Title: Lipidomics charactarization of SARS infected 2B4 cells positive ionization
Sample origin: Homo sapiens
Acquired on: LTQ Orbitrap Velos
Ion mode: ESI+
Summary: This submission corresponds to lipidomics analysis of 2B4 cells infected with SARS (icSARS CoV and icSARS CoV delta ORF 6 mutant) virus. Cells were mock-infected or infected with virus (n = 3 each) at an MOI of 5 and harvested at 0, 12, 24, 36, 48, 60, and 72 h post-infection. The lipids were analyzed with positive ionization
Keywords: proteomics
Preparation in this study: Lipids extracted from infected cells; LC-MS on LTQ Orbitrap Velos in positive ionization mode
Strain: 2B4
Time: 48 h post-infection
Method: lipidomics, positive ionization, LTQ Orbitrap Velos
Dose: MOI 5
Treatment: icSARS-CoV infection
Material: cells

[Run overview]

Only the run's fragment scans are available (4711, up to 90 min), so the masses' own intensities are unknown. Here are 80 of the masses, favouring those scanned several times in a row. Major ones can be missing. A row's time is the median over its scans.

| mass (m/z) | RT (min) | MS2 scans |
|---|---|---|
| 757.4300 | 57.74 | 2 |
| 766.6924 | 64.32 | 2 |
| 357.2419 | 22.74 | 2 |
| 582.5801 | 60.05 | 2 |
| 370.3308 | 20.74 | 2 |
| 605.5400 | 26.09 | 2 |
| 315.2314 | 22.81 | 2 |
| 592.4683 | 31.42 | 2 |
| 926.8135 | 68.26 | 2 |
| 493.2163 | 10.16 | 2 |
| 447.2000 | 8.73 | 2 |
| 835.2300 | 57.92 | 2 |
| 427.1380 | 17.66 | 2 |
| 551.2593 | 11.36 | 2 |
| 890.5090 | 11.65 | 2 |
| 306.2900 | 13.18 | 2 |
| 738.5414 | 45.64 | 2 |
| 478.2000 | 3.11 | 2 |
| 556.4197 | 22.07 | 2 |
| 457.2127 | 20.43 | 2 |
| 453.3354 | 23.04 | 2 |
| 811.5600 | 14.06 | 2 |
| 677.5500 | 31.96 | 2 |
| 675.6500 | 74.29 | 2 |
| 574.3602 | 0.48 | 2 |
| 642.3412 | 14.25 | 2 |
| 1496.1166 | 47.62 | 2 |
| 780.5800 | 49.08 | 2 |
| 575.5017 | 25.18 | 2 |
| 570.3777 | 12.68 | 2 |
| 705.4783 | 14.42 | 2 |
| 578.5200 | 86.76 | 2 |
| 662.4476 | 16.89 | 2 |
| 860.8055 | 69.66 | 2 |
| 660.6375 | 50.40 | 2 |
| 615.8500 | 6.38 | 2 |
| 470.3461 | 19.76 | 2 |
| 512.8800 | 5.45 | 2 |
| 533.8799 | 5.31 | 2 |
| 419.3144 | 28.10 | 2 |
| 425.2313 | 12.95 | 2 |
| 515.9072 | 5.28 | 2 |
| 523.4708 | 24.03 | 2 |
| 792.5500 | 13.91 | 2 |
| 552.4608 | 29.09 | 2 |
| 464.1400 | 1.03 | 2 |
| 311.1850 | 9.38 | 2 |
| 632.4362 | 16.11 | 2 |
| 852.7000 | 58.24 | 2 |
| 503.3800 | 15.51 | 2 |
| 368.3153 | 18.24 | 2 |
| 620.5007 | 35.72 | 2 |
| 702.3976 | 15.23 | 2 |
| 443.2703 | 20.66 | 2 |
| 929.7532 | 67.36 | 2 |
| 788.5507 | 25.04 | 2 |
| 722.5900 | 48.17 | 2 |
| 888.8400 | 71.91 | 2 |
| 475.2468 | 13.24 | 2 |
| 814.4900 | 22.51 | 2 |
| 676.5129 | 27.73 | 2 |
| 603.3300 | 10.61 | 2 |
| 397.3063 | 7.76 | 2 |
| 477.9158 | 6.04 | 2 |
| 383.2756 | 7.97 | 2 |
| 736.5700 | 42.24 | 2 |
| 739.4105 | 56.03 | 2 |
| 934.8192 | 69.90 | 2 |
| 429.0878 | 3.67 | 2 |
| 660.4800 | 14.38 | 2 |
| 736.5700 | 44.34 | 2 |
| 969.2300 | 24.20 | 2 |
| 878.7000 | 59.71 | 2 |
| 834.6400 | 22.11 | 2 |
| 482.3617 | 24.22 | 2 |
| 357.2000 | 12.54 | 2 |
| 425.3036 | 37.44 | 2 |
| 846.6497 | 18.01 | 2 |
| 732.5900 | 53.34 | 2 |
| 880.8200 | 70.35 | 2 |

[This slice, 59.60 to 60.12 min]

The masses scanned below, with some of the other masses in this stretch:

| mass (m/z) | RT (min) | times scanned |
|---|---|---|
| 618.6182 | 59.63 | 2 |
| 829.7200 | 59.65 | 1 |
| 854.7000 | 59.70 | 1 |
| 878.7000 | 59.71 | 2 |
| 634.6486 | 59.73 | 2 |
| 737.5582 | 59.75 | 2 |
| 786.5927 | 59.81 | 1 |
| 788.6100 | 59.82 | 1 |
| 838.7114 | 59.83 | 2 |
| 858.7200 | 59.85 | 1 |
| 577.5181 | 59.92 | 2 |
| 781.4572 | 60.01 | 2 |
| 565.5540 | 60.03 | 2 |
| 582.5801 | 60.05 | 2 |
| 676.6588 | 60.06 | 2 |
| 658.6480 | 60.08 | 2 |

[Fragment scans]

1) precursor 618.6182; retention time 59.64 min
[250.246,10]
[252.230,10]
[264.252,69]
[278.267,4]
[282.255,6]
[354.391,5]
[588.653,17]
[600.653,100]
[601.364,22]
The ion is C41H80NO2+. A better scan would help confirm this. Much of the strong signal is not assigned to this ion.

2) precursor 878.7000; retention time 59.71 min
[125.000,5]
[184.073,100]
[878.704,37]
Likely formula C52H96NO7P ([M+H]+, ion C52H97NO7P+).
Assigned peaks: 878.704 = C52H97NO7P+ (precursor); 184.073 = C5H15NO4P+; 125.000 = C2H6O4P+

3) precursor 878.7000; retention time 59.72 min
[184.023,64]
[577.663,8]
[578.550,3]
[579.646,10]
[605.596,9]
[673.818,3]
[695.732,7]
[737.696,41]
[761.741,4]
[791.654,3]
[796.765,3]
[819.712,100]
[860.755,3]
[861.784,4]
Tentative composition C52H97NO7P+. A better scan would help confirm this.

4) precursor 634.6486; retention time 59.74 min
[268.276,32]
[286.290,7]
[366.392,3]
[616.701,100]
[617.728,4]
Tentative composition C42H84NO2+. A better scan would help confirm this. Much of the strong signal is not assigned to this ion.

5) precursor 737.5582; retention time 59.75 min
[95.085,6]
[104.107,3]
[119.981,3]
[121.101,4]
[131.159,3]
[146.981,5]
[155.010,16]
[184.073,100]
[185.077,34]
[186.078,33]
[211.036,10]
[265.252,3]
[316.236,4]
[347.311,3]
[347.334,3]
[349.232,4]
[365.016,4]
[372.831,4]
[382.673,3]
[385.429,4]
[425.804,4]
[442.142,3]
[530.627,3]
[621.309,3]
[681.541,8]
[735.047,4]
Likely the lipid SM 37:5;O2 (C42H77N2O6P, [M+H]+).
Assigned peaks: 211.036 = C6H12O6P+; 184.073 = C5H15NO4P+; 155.010 = C3H8O5P+; 121.101 = C9H13+; 95.085 = C7H11+

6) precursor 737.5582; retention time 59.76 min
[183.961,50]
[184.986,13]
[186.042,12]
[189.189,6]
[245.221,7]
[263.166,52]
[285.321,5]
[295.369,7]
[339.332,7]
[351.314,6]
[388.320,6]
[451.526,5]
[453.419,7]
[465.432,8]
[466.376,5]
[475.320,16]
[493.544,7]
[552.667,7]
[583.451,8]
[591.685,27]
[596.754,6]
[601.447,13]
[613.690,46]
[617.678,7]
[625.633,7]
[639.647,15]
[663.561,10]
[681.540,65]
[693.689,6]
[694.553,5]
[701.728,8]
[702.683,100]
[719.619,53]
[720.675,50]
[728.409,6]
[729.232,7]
Tentative composition C42H78N2O6P+. A better scan would help confirm this. Much of the strong signal is not assigned to this ion.

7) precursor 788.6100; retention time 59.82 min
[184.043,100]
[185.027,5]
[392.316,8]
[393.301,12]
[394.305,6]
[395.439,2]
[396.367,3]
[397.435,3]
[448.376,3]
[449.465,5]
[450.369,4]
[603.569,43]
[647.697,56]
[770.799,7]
Tentative composition C44H87NO8P+. A better scan would help confirm this.
Assigned peaks: 603.569 = C40H75O3+ loss of C4H12NO5P; 392.316 = C24H42NO3+

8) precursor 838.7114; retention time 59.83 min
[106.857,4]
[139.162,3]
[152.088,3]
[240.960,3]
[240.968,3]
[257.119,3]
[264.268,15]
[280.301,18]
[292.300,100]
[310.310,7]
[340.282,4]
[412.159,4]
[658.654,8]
Tentatively the lipid HexCer 44:2;O2 (C50H95NO8, [M+H]+). A better scan would help confirm this.
Assigned peaks: 310.310 = C20H40NO+; 292.300 = C20H38N+; 264.268 = C18H34N+

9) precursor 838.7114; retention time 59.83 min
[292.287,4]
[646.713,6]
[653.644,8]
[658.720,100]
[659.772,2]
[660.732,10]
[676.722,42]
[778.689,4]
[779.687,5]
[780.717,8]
Likely formula C50H95NO8 ([M+H]+, ion C50H96NO8+). Likely class: Sphingolipids. A better scan would help confirm this.
Assigned peaks: 778.689 = C48H92NO6+ loss of C2H4O2; 658.720 = C46H92N+ loss of C4H4O8; 653.644 = C42H85O4+ loss of C8H11NO4

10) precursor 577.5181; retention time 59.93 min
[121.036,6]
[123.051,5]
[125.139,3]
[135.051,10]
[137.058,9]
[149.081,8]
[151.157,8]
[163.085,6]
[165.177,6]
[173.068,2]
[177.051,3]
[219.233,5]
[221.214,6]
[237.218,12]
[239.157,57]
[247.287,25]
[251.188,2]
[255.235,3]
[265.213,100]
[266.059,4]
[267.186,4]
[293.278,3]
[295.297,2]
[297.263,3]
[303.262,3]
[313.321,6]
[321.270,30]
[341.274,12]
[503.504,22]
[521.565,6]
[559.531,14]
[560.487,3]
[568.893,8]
Tentative composition C37H69O4+. A better scan would help confirm this. Much of the strong signal is not assigned to this ion.

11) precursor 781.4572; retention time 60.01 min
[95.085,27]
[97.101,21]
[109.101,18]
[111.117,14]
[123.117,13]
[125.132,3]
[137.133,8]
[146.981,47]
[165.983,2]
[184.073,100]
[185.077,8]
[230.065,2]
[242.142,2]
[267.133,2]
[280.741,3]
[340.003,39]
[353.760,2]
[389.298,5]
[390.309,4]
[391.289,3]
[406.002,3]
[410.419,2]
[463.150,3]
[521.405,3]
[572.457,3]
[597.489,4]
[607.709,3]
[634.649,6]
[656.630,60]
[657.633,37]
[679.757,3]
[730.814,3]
By mass alone: 137.133 C10H17+, 123.117 C9H15+, 111.117 C8H15+, 109.101 C8H13+, 97.101 C7H13+, 95.085 C7H11+. No confident formula. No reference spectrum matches.

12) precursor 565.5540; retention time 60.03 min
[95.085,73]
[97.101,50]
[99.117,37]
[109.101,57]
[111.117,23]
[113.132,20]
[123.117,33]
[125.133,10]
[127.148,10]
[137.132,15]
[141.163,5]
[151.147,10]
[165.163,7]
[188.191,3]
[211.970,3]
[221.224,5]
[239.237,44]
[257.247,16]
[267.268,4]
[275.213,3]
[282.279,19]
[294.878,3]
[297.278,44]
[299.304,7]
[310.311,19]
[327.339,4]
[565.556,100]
Tentative composition C37H73O3+. This ion alone may not settle the call.
Assigned peaks: 565.556 = C37H73O3+ (precursor); 297.278 = C19H37O2+; 267.268 = C18H35O+; 257.247 = C16H33O2+; 239.237 = C16H31O+; 165.163 = C12H21+; 141.163 = C10H21+; 137.132 = C10H17+; 127.148 = C9H19+; 125.133 = C9H17+; 123.117 = C9H15+; 113.132 = C8H17+; 111.117 = C8H15+; 109.101 = C8H13+; 99.117 = C7H15+; 97.101 = C7H13+; 95.085 = C7H11+

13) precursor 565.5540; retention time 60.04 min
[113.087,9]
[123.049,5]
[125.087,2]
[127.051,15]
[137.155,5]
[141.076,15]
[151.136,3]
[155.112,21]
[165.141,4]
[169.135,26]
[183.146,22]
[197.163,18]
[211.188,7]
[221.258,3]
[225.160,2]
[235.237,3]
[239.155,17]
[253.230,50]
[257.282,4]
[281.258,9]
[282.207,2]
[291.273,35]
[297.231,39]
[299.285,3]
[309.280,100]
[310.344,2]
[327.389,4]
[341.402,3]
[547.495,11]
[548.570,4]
The ion is C37H73O3+. This ion alone may not settle the call. Much of the strong signal is not assigned to this ion.

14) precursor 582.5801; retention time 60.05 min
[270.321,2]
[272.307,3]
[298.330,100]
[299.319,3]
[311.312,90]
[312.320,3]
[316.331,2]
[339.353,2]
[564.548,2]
The ion is C37H76NO3+. A better scan would help confirm this.

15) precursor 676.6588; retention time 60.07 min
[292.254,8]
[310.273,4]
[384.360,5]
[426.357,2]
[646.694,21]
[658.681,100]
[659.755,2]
Reads as inorganic or metal-containing ion.

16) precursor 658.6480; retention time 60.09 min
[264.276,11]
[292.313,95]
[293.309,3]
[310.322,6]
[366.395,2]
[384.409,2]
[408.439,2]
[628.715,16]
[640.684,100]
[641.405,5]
The ion is C44H84NO2+. A better scan would help confirm this. Much of the strong signal is not assigned to this ion.

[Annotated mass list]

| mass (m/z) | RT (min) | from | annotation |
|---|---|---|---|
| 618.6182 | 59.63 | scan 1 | probably C41H80NO2+ (the spectrum may be mixed) |
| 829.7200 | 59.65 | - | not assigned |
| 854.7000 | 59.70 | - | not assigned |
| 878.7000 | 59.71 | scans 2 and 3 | probably C52H96NO7P [M+H]+ |
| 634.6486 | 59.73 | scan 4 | tentatively C42H84NO2+ (the spectrum may be mixed) |
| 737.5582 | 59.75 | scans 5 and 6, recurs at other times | likely SM 37:5;O2, C42H77N2O6P [M+H]+ (perhaps background, or a peak's tail) |
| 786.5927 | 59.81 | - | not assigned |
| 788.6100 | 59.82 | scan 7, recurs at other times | tentatively C44H87NO8P+ (perhaps background, or a peak's tail) |
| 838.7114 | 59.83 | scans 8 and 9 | tentatively HexCer 44:2;O2, C50H95NO8 [M+H]+ |
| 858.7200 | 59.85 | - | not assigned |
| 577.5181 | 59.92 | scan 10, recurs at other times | tentatively C37H69O4+ (the spectrum may be mixed) (perhaps background, or a peak's tail) |
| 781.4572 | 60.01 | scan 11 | not assigned |
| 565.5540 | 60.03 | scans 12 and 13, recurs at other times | tentatively C37H73O3+ (perhaps background, or a peak's tail) |
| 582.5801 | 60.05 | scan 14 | probably C37H76NO3+ |
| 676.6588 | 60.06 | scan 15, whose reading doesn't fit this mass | not assigned |
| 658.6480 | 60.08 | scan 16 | probably C44H84NO2+ (the spectrum may be mixed) |